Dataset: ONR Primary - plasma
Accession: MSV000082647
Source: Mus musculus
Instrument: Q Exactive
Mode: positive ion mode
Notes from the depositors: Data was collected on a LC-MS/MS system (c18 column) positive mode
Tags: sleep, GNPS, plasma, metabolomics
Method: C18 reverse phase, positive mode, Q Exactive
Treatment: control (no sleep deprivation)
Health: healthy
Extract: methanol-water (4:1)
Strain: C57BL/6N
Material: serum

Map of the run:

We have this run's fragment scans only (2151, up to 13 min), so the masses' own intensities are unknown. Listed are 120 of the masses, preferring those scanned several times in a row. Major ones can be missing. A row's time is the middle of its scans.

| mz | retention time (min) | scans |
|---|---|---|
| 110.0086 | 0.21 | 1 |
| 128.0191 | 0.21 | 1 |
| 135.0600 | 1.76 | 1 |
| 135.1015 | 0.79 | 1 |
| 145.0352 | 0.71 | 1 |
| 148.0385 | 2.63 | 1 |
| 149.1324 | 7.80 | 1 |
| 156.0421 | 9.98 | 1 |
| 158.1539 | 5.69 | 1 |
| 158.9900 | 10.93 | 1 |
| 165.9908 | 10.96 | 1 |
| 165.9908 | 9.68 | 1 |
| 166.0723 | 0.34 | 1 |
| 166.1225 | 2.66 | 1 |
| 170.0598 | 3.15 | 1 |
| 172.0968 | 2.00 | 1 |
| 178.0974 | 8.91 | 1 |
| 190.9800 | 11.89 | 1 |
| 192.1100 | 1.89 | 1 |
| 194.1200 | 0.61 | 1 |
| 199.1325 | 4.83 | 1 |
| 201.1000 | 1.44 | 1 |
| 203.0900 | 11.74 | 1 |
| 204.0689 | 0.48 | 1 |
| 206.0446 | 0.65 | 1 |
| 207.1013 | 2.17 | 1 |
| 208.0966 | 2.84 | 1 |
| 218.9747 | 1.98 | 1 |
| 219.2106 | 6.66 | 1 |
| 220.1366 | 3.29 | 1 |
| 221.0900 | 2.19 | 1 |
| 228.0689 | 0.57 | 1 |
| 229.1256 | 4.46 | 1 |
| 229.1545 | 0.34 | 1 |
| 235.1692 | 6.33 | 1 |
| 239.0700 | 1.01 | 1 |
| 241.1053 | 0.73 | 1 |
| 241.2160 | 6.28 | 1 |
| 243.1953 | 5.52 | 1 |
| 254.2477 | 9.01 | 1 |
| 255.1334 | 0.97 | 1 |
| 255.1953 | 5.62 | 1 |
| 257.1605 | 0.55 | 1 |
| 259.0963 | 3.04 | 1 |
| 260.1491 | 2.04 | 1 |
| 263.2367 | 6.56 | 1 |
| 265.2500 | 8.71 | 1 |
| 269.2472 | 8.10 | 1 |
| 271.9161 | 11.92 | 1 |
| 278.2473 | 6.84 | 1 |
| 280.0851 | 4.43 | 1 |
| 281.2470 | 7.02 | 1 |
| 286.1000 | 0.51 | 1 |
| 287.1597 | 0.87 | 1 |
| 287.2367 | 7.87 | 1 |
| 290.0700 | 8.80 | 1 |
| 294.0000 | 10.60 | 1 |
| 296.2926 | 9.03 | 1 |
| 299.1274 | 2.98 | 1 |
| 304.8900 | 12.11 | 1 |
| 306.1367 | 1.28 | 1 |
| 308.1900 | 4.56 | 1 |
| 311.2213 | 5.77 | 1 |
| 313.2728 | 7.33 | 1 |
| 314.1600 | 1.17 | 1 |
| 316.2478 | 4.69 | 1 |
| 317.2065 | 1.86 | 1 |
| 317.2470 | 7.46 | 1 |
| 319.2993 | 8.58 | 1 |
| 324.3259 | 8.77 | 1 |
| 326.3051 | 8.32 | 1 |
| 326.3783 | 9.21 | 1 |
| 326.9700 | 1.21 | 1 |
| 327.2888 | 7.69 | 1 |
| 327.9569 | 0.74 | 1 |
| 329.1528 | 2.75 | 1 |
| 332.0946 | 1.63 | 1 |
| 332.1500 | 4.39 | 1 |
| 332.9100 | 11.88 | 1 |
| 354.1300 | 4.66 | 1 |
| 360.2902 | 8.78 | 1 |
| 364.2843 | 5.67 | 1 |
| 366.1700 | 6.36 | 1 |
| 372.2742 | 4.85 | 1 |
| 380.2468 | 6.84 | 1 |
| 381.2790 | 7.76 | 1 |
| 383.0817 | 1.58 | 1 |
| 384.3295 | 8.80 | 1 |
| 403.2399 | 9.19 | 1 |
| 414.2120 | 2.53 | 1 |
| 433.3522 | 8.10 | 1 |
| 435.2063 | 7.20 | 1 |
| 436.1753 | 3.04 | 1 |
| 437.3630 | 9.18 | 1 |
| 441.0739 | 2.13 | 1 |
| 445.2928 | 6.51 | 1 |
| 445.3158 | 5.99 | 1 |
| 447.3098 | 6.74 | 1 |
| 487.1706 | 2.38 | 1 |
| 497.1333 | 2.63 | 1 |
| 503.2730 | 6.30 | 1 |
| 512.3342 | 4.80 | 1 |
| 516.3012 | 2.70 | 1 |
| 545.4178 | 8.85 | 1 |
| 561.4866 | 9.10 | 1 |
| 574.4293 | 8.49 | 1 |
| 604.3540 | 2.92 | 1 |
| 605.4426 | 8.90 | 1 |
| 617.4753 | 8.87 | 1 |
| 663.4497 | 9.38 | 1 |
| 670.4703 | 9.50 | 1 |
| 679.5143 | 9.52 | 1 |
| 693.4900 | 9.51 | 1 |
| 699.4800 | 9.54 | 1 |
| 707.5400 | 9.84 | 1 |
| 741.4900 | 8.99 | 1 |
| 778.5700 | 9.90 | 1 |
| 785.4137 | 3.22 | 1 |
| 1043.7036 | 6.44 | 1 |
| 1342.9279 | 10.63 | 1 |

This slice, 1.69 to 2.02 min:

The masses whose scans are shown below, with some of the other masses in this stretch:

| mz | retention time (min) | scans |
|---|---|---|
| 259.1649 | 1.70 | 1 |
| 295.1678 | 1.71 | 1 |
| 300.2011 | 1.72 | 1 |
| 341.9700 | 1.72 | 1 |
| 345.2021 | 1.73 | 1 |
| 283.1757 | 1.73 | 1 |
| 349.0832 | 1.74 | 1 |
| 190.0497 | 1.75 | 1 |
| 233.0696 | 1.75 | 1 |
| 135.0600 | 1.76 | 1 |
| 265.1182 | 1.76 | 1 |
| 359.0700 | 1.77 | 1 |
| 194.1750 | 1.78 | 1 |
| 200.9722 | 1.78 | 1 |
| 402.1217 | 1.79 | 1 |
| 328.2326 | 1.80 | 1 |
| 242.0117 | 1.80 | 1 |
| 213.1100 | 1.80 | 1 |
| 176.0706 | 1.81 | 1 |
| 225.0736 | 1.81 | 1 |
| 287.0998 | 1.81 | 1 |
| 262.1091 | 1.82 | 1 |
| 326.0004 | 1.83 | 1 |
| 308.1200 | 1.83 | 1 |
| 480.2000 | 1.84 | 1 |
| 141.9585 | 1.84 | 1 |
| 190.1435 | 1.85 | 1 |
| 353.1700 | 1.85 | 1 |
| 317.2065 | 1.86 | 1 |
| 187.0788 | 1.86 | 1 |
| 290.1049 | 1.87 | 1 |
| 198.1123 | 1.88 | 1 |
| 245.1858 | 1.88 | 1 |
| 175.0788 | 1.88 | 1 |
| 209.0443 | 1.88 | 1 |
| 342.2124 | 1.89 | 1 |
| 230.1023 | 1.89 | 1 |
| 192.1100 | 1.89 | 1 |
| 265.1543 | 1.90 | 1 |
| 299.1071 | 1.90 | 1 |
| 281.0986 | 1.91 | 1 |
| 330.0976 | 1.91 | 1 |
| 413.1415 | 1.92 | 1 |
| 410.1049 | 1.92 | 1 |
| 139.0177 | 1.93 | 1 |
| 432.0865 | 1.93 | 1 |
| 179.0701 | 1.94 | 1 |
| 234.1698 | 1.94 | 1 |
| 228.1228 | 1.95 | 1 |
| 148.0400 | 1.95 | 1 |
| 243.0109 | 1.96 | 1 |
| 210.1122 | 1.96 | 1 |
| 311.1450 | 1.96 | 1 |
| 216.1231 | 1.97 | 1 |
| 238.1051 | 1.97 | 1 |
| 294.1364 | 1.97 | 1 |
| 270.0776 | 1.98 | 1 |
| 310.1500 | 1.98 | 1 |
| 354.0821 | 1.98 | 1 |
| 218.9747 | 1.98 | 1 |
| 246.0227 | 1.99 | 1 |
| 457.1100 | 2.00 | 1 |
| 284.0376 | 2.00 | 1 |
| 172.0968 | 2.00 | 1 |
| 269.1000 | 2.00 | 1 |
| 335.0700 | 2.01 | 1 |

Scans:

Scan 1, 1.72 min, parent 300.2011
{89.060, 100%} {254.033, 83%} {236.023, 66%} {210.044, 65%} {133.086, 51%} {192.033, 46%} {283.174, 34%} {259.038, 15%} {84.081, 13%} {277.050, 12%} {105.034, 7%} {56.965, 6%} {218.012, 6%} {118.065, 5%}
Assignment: [M+NH4]+ of C12H26O7, probably Hexaethylene glycol, OCCOCCOCCOCCOCCOCCO. Much of the strong signal is not assigned to this ion.

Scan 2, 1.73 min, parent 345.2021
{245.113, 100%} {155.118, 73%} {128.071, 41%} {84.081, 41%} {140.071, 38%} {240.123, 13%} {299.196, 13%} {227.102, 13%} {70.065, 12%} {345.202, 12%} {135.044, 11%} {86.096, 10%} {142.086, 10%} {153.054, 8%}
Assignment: Ion C16H29N2O6+; neutral C16H28N2O6, RDBE 4; structure open.
Assigned peaks:
- 345.202 precursor
- 299.196 C15H27N2O4+ loss of CH2O2
- 245.113 C10H17N2O5+
- 240.123 C12H18NO4+
- 227.102 C10H15N2O4+
- 155.118 C8H15N2O+
- 153.054 C8H9O3+
- 142.086 C7H12NO2+
- 140.071 C7H10NO2+
- 135.044 C8H7O2+
- 128.071 C6H10NO2+
- 86.096 C5H12N+
- 84.081 C5H10N+
- 70.065 C4H8N+

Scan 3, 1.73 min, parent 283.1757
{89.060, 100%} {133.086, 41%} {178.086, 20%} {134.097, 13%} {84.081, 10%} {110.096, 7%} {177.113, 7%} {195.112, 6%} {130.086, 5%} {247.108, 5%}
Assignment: Elutes with scan 1, and the two masses fit one molecule, C12H26O7, as [M+NH4]+ there and [M+H]+ here. From this scan alone: By mass alone: 134.097 C9H12N+, 133.086 C6H13O3+, 130.086 C6H12NO2+, 110.096 C7H12N+, 89.060 C4H9O2+, 84.081 C5H10N+. Formula candidates: C13H23N4O3+, score 0.23. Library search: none.

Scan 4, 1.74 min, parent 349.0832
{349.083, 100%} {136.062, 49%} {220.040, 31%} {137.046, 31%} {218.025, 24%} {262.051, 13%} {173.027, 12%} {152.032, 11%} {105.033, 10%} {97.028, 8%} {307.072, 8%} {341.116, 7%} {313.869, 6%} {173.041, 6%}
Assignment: Mass differences fit C2H2O to 307.072, C5H7NO3 to 220.040. By mass alone: 137.046 C5H5N4O+, 136.062 C5H6N5+, 97.028 C5H5O2+. No confident formula. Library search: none.

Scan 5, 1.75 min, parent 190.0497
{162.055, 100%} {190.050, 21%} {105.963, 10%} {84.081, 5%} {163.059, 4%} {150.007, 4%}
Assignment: [M+H]+ of C10H7NO3; best candidate, uncertain: Kynurenic acid, O=C(O)c1cc(=O)c2ccccc2[nH]1.
Assigned peaks:
- 190.050 precursor
- 162.055 C9H8NO2+ loss of CO
Possible structures for C10H7NO3 [M+H]+ (probability):
- Kynurenic acid, O=C(O)c1cc(=O)c2ccccc2[nH]1, p=53%
- 8-hydroxy-2-quinolinecarboxylic acid, O=C(O)c1ccc2cccc(O)c2n1, p=5%
- none of these, p=42%

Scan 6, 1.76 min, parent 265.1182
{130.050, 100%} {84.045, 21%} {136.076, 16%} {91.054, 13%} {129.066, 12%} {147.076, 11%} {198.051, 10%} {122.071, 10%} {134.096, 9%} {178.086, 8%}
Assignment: C13H16N2O4, seen as [M+H]+. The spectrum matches Phenylacetylglutamine, NC(=O)CCC(NC(=O)Cc1ccccc1)C(=O)O (MSI level 2). No standard was run, so an isomer is possible. Compound class: Organic acids and derivatives / Carboxylic acids and derivatives.
Assigned peaks:
- 147.076 C5H11N2O3+ (*NC(CCC(N)=O)C(=O)O)
- 136.076 C8H10NO+ (*NC(=O)Cc1ccccc1)
- 130.050 C5H8NO3+ (*C(CCC(N)=O)C(=O)O)
- 129.066 C5H9N2O2+
- 91.054 C7H7+ benzyl/tropylium
- 84.045 C4H6NO+

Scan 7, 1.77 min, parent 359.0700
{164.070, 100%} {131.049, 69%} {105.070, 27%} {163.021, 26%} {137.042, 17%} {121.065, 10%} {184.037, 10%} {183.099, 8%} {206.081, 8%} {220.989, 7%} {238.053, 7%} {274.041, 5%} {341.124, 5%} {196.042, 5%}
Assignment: By mass alone: 121.065 C8H9O+, 105.070 C8H9+. Formula candidates: C17H15N2O5S+, score 0.37. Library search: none.

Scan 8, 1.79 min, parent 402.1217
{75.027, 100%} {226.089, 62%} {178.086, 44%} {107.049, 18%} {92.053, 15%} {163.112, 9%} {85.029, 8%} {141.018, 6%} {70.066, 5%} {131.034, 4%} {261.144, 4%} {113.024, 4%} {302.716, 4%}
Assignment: Mass differences fit C6H8O6 to 226.089. Formula candidates: C17H24NO8S+, score 0.82. Under C17H24NO8S+: fragment formulas: 226.089 C11H16NO2S+, 178.086 C10H12NO2+, 163.112 C11H15O+, 141.018 C6H5O4+, 131.034 C5H7O4+, 113.024 C5H5O3+, 107.049 C7H7O+, 92.053 C3H10NS+, 85.029 C4H5O2+, 75.027 C3H7S+, 70.066 C4H8N+. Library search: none.

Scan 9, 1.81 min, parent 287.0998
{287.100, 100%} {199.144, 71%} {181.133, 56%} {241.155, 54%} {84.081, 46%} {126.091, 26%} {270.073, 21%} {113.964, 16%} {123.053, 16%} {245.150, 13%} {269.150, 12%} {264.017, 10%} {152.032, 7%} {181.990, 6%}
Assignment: Appears at about the same time as scan 6, and the two masses fit one molecule, C13H16N2O4, as [M+H]+ there and [M+Na]+ here. The ion is then C13H16N2NaO4+.

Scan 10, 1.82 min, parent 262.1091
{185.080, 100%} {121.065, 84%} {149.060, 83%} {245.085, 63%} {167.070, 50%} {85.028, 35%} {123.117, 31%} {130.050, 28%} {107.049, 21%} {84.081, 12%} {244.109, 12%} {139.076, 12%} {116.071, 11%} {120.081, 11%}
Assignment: By mass alone: 167.070 C9H11O3+, 139.076 C8H11O2+, 130.050 C5H8NO3+, 123.117 C9H15+, 121.065 C8H9O+, 120.081 C8H10N+, 116.071 C5H10NO2+, 107.049 C7H7O+, 85.028 C4H5O2+, 84.081 C5H10N+. No confident formula. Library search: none.

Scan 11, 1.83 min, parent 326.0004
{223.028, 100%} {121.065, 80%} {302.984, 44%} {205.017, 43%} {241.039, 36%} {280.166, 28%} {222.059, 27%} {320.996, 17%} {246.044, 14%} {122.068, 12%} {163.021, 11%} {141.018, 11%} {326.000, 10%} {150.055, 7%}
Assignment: Mass differences fit SO3 to 246.044. By mass alone: 121.065 C8H9O+. No confident formula. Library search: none.

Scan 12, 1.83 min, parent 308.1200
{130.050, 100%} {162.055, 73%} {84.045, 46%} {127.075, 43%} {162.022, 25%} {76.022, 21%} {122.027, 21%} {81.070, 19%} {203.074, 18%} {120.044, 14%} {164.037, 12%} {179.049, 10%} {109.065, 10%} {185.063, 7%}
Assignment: By mass alone: 130.050 C5H8NO3+, 127.075 C7H11O2+, 109.065 C7H9O+, 84.045 C4H6NO+, 81.070 C6H9+. No confident formula. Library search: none.

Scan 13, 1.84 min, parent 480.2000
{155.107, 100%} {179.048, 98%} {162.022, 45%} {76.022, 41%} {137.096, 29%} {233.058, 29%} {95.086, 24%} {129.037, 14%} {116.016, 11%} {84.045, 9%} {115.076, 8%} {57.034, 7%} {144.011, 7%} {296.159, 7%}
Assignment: Best ion formula, uncertain: C19H34N3O9S+. Likely class: Carboxylic acids and derivatives.
Assigned peaks:
- 233.058 C8H13N2O4S+
- 162.022 C5H8NO3S+
- 155.107 C9H15O2+
- 144.011 C5H6NO2S+
- 137.096 C9H13O+
- 129.037 C6H9OS+
- 116.016 C4H6NOS+
- 115.076 C6H11O2+
- 95.086 C7H11+
- 84.045 C4H6NO+
- 76.022 C2H6NS+
- 57.034 C3H5O+

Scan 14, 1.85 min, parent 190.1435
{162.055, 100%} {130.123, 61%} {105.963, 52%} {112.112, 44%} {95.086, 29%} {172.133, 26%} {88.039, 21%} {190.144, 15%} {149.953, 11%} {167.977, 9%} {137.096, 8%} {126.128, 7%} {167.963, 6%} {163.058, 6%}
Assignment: Likely formula C9H19NO3 ([M+H]+, ion C9H20NO3+). Likely class: Carboxylic acids and derivatives.
Assigned peaks:
- 190.144 precursor
- 172.133 C9H18NO2+ loss of H2O
- 137.096 C9H13O+ loss of 2 H2O + NH3
- 130.123 C7H16NO+ loss of C2H4O2
- 126.128 C8H16N+ loss of CH2O2 + H2O
- 112.112 C7H14N+ loss of C2H6O3
- 95.086 C7H11+
- 88.039 C3H6NO2+
Possible structures for C9H19NO3 [M+H]+ (probability):
- CCCCCC(O)C(N)CC(=O)O (in silico), p=12%
- CCCCC(O)CC(N)CC(=O)O (in silico), p=5%
- none of these, p=83%

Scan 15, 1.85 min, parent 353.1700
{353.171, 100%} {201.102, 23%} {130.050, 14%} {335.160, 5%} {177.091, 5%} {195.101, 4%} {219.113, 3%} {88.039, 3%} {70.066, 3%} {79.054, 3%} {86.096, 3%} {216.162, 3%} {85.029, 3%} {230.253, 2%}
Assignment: Mass differences fit H2O to 335.160. Formula candidates: C17H25N2O6+, score 0.92. If right, neutral C17H24N2O6, [M+H]+. Under C17H25N2O6+: assigned ions: 335.160 C17H23N2O5+, 219.113 C12H15N2O2+, 201.102 C12H13N2O+, 195.101 C11H15O3+, 177.091 C11H13O2+, 130.050 C5H8NO3+, 88.039 C3H6NO2+, 86.096 C5H12N+, 85.029 C4H5O2+, 79.054 C6H7+, 70.066 C4H8N+. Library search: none.

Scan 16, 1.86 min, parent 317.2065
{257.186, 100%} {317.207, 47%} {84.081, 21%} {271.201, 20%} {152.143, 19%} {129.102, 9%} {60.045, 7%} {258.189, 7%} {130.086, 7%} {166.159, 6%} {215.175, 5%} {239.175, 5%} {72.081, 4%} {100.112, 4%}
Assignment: Likely formula C15H28N2O5 ([M+H]+, ion C15H29N2O5+). Likely class: Carboxylic acids and derivatives.
Assigned peaks:
- 317.207 precursor
- 271.201 C14H27N2O3+ loss of CH2O2
- 257.186 C13H25N2O3+ loss of C2H4O2
- 239.175 C13H23N2O2+ loss of C2H6O3
- 215.175 C11H23N2O2+
- 166.159 C11H20N+
- 152.143 C10H18N+
- 130.086 C6H12NO2+
- 129.102 C6H13N2O+
- 100.112 C6H14N+
- 84.081 C5H10N+
- 72.081 C4H10N+
- 60.045 C2H6NO+

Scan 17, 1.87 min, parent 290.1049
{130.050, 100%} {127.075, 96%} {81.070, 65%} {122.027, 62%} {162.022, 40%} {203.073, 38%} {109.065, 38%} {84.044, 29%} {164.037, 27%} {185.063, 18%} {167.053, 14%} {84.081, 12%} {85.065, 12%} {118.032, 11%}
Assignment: Likely formula C12H19NO5S ([M+H]+, ion C12H20NO5S+).
Assigned peaks:
- 203.073 C9H15O3S+ loss of C3H5NO2
- 185.063 C9H13O2S+
- 167.053 C9H11OS+
- 164.037 C5H10NO3S+
- 162.022 C5H8NO3S+
- 130.050 C5H8NO3+
- 127.075 C7H11O2+
- 122.027 C3H8NO2S+
- 118.032 C4H8NOS+
- 109.065 C7H9O+
- 85.065 C5H9O+
- 84.081 C5H10N+
- 84.044 C4H6NO+
- 81.070 C6H9+

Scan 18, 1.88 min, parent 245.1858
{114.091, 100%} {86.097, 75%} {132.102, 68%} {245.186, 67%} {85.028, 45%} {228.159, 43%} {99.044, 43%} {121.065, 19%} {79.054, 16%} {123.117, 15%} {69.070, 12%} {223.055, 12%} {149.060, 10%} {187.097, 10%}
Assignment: Likely formula C12H24N2O3 ([M+H]+, ion C12H25N2O3+).
Assigned peaks:
- 245.186 precursor
- 228.159 C12H22NO3+ loss of NH3
- 132.102 C6H14NO2+
- 123.117 C9H15+
- 121.065 C8H9O+
- 114.091 C6H12NO+
- 99.044 C5H7O2+
- 86.097 C5H12N+
- 85.028 C4H5O2+
- 79.054 C6H7+
- 69.070 C5H9+
Possible structures for C12H24N2O3 [M+H]+ (probability):
- 2-(6-aminohexanoylamino)-4-methylpentanoic acid, CC(C)CC(NC(=O)CCCCCN)C(=O)O, p=21%
- 2-(6-aminohexanoylamino)-3-methylpentanoic acid, CCC(C)C(NC(=O)CCCCCN)C(=O)O, p=8%
- N-(6-aminohexanoyl)-6-aminohexanoic acid, NCCCCCC(=O)NCCCCCC(=O)O, p=7%
- none of these, p=64%

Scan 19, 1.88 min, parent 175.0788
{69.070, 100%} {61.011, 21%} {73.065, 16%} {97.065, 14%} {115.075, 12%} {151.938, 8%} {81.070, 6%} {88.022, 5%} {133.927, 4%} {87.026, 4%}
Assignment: The ion is C8H15O2S+.
Assigned peaks:
- 115.075 C6H11O2+ loss of C2H4S
- 97.065 C6H9O+ loss of C2H6OS
- 87.026 C4H7S+ loss of C4H8O2
- 81.070 C6H9+ loss of C2H6O2S
- 73.065 C4H9O+
- 69.070 C5H9+
- 61.011 C2H5S+

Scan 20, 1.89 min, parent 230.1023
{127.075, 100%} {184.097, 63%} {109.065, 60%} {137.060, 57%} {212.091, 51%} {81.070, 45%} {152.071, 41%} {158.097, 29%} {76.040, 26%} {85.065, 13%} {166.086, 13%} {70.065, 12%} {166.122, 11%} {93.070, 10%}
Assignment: Tentatively the lipid FA 8:2;O2 amide of glycine (C10H15NO5, [M+H]+).
Assigned peaks:
- 212.091 C10H14NO4+ loss of H2O
- 184.097 C9H14NO3+ loss of CH2O2
- 166.086 C9H12NO2+ loss of CH2O2 + H2O
- 152.071 C8H10NO2+ loss of C2H6O3
- 137.060 C8H9O2+ loss of C2H7NO3
- 127.075 C7H11O2+
- 109.065 C7H9O+
- 93.070 C7H9+
- 85.065 C5H9O+
- 81.070 C6H9+
- 76.040 C2H6NO2+
- 70.065 C4H8N+

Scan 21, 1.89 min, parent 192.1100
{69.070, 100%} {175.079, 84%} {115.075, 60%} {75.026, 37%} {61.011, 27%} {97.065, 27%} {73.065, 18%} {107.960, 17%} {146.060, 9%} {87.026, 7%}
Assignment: By mass alone: 115.075 C6H11O2+, 97.065 C6H9O+, 73.065 C4H9O+, 69.070 C5H9+. No confident formula. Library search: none.

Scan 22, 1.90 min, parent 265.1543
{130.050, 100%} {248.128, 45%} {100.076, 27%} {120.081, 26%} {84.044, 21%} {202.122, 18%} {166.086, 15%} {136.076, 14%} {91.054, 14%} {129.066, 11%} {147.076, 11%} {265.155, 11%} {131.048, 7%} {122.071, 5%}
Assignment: The ion is C14H21N2O3+.
Assigned peaks:
- 265.155 precursor
- 248.128 C14H18NO3+ loss of NH3
- 202.122 C13H16NO+ loss of CH5NO2
- 166.086 C9H12NO2+ loss of C5H9NO
- 147.076 C5H11N2O3+
- 136.076 C8H10NO+
- 131.048 C9H7O+
- 130.050 C5H8NO3+
- 129.066 C5H9N2O2+
- 120.081 C8H10N+
- 100.076 C5H10NO+
- 91.054 C7H7+
- 84.044 C4H6NO+

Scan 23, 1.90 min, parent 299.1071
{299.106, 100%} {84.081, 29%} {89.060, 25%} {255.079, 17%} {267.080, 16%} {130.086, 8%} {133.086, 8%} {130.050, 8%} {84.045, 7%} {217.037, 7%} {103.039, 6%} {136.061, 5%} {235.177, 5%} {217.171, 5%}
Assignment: By mass alone: 136.061 C5H6N5+, 133.086 C6H13O3+, 130.086 C6H12NO2+, 130.050 C5H8NO3+, 103.039 C4H7O3+, 89.060 C4H9O2+, 84.081 C5H10N+, 84.045 C4H6NO+. No confident formula. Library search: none.

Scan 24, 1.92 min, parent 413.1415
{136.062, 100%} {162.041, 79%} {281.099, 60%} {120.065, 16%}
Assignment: [M+H]+ of N6-Threonylcarbamoyladenosine (C15H20N6O8); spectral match. CC(O)C(NC(=O)Nc1ncnc2c1ncn2C1OC(CO)C(O)C1O)C(=O)O.
Assigned peaks:
- 281.099 C10H13N6O4+ (*n1cnc2c(NC(=O)NC(C(=O)O)C(C)O)ncnc21)
- 162.041 C6H4N5O+
- 136.062 C5H6N5+ protonated adenine
- 120.065 C4H10NO3+ (*NC(C(=O)O)C(C)O)

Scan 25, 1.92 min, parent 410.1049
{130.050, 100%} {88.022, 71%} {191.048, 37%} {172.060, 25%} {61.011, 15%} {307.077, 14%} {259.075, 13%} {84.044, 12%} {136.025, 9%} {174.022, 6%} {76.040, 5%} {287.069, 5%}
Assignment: Likely formula C14H23N3O7S2 ([M+H]+, ion C14H24N3O7S2+).
Assigned peaks:
- 307.077 C11H19N2O4S2+
- 287.069 C11H15N2O5S+
- 259.075 C10H15N2O4S+
- 174.022 C6H8NO3S+
- 172.060 C7H10NO4+
- 130.050 C5H8NO3+
- 88.022 C3H6NS+
- 84.044 C4H6NO+
- 76.040 C2H6NO2+
- 61.011 C2H5S+
Possible structures for C14H23N3O7S2 [M+H]+ (probability):
- CSCSCC(NC(=O)CCC(NC(C)=O)C(=O)O)C(=O)NCC(=O)O (in silico), p=21%
- CSCSCC(NC(=O)C(CCC(=O)O)NC(C)=O)C(=O)NCC(=O)O, p=8%
- none of these, p=71%

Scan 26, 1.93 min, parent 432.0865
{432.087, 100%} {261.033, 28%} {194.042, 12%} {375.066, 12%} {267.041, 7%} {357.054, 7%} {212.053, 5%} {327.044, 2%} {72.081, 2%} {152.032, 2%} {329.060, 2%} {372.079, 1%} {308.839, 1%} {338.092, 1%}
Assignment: Elutes with scan 25, and the two masses fit one molecule, C14H23N3O7S2, as [M+H]+ there and [M+Na]+ here. The ion is then C14H23N3NaO7S2+.
Assigned peaks:
- 432.087 precursor
- 375.066 C12H20N2NaO6S2+ loss of C2H3NO
- 357.054 C12H18N2NaO5S2+ loss of C2H5NO2
- 329.060 C11H18N2NaO4S2+
- 327.044 C11H16N2NaO4S2+
- 267.041 C9H12N2NaO4S+
- 72.081 C4H10N+
Possible structures for C14H23N3O7S2 [M+Na]+ (probability):
- CCSSCC(NC(=O)CCC(NC(C)=O)C(=O)O)C(=O)NCC(=O)O (in silico), p=20%
- none of these, p=80%

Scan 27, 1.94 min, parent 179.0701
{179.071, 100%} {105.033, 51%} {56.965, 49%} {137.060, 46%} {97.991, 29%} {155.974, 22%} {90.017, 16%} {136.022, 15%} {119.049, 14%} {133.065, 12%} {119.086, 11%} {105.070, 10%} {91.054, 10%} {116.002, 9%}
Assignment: Likely formula C10H10O3 ([M+H]+, ion C10H11O3+).

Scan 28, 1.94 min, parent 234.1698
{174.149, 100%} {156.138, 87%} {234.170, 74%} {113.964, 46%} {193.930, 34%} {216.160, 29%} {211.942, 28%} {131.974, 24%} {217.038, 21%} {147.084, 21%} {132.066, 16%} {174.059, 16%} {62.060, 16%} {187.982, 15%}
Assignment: The ion is C11H24NO4+.
Assigned peaks:
- 234.170 precursor
- 216.160 C11H22NO3+ loss of H2O
- 174.149 C9H20NO2+ loss of C2H4O2
- 156.138 C9H18NO+ loss of C2H6O3
- 132.066 C5H10NO3+
- 62.060 C2H8NO+
Possible structures for C11H23NO4 [M+H]+ (probability):
- Sinbaglustat, CCCCCN1CC(O)C(O)C(O)C1CO, p=11%
- CCCCCC(O)C(CC(=O)O)NCCO (in silico), p=4%
- none of these, p=85%

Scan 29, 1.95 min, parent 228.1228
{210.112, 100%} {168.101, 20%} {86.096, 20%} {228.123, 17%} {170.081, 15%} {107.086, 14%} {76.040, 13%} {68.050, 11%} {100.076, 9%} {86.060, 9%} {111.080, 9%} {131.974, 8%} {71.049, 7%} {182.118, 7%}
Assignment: Likely formula C11H17NO4 ([M+H]+, ion C11H18NO4+).
Assigned peaks:
- 228.123 precursor
- 210.112 C11H16NO3+ loss of H2O
- 182.118 C10H16NO2+ loss of CH2O2
- 170.081 C8H12NO3+ loss of C3H6O
- 168.101 C9H14NO2+ loss of C2H4O2
- 111.080 C7H11O+
- 107.086 C8H11+
- 100.076 C5H10NO+
- 86.096 C5H12N+
- 86.060 C4H8NO+
- 76.040 C2H6NO2+
- 71.049 C4H7O+
- 68.050 C4H6N+

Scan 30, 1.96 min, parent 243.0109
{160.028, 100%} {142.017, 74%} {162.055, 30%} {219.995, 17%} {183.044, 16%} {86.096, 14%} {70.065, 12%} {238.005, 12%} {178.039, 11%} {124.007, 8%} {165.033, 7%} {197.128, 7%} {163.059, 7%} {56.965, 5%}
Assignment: Reads as calcium adduct ion (CaC7H11N2O3S+).

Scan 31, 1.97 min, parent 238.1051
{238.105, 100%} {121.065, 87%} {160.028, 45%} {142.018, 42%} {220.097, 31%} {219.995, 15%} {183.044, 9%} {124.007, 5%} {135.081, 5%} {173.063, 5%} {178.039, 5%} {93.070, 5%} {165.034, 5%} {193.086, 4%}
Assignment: The ion is C10H17NNaO4+. This ion alone may not settle the call.

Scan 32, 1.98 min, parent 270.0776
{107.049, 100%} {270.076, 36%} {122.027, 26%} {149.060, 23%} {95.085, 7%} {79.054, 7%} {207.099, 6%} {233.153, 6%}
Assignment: By mass alone: 107.049 C7H7O+, 95.085 C7H11+, 79.054 C6H7+. No confident formula. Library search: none.

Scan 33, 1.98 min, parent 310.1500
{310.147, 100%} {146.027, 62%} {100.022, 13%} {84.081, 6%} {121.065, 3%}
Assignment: By mass alone: 84.081 C5H10N+. Formula candidates: C13H28NO3S2+, score 0.17. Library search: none.

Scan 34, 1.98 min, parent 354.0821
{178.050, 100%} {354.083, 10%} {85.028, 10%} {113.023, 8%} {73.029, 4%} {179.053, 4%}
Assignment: Likely formula C15H15NO9 ([M+H]+, ion C15H16NO9+). Likely class: Organooxygen compounds.
Assigned peaks:
- 354.083 precursor
- 178.050 C9H8NO3+
- 113.023 C5H5O3+
- 85.028 C4H5O2+
- 73.029 C3H5O2+

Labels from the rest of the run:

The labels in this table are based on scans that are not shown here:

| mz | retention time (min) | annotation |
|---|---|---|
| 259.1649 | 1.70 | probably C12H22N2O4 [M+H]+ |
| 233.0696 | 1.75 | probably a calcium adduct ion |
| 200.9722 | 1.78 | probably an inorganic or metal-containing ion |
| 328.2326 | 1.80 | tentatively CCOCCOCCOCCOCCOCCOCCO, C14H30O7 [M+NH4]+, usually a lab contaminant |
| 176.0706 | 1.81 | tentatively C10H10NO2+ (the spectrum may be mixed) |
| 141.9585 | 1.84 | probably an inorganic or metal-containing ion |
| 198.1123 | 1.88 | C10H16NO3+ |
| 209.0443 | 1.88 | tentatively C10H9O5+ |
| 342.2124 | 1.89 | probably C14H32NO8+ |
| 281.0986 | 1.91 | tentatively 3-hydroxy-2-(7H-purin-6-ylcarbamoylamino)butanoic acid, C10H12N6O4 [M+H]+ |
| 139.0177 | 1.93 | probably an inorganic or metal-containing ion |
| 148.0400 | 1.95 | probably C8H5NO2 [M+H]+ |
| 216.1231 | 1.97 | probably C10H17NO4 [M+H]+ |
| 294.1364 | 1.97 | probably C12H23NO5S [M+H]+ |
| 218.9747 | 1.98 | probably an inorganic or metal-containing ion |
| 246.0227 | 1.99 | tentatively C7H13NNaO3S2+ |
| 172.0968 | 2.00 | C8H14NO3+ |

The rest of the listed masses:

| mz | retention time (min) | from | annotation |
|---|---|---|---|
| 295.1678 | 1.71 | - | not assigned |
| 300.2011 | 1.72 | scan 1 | likely Hexaethylene glycol, C12H26O7 [M+NH4]+ (the spectrum may be mixed), usually a lab contaminant |
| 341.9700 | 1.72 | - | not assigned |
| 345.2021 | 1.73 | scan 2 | C16H29N2O6+ |
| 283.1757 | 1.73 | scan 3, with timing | probably [M+H]+ of the molecule that gives 300.2011 (likely Hexaethylene glycol), usually a lab contaminant |
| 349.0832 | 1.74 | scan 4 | not assigned |
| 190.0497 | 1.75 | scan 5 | tentatively Kynurenic acid, C10H7NO3 [M+H]+ |
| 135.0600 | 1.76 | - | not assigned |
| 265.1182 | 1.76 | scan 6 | putatively Phenylacetylglutamine, C13H16N2O4 [M+H]+ |
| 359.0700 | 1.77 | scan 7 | not assigned |
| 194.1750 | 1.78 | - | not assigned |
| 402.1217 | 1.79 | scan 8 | not assigned |
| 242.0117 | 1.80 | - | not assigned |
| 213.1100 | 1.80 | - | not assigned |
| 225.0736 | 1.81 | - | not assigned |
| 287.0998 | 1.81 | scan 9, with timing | probably [M+Na]+ of the molecule that gives 265.1182 (putatively Phenylacetylglutamine) |
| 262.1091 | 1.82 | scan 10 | not assigned |
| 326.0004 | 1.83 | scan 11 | not assigned |
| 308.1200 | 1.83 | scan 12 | not assigned |
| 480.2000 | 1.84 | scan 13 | tentatively C19H34N3O9S+ |
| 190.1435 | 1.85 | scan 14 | probably C9H19NO3 [M+H]+ |
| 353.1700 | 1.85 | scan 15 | not assigned |
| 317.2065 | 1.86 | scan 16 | probably C15H28N2O5 [M+H]+ |
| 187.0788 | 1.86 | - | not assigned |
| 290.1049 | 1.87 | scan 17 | probably C12H19NO5S [M+H]+ |
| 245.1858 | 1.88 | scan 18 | probably C12H24N2O3 [M+H]+ |
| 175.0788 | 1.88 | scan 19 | C8H15O2S+ |
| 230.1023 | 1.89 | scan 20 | tentatively FA 8:2;O2 amide of glycine, C10H15NO5 [M+H]+ |
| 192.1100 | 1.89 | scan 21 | not assigned |
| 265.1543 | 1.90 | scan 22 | C14H21N2O3+ |
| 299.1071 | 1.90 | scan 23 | not assigned |
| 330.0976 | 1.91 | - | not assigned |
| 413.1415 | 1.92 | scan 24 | putatively N6-Threonylcarbamoyladenosine, C15H20N6O8 [M+H]+ |
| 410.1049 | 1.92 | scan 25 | probably C14H23N3O7S2 [M+H]+ |
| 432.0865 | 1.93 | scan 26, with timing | probably [M+Na]+ of the molecule that gives 410.1049 (C14H23N3O7S2) |
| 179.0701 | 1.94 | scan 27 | probably C10H10O3 [M+H]+ |
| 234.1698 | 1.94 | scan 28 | C11H24NO4+ |
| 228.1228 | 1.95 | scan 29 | probably C11H17NO4 [M+H]+ |
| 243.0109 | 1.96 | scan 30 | probably a calcium adduct ion |
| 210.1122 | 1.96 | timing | probably [M+H-H2O]+ of the molecule that gives 228.1228 (C11H17NO4) |
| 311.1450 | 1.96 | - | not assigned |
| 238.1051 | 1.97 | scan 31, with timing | probably [M+Na]+ of the molecule that gives 216.1231 (C10H17NO4) |
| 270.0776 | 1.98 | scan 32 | not assigned |
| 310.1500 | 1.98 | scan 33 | not assigned |
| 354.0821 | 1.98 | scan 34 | probably C15H15NO9 [M+H]+ |
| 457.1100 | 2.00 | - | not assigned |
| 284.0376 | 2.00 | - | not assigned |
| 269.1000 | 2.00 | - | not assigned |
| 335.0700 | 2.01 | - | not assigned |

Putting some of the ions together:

- At 1.72 min, 2 masses probably come from one molecule, likely Hexaethylene glycol (C12H26O7), usually a lab contaminant: 300.2011 [M+NH4]+ and 283.1757 [M+H]+.
- At 1.76 min, 2 masses probably come from one molecule, putatively Phenylacetylglutamine (C13H16N2O4): 265.1182 [M+H]+ and 287.0998 [M+Na]+.
- At 1.92 min, 2 masses probably come from one molecule, C14H23N3O7S2: 410.1049 [M+H]+ and 432.0865 [M+Na]+.
- At 1.95 min, 2 masses probably come from one molecule, C11H17NO4: 228.1228 [M+H]+ and 210.1122 [M+H-H2O]+.
- At 1.97 min, 2 masses probably come from one molecule, C10H17NO4: 216.1231 [M+H]+ and 238.1051 [M+Na]+.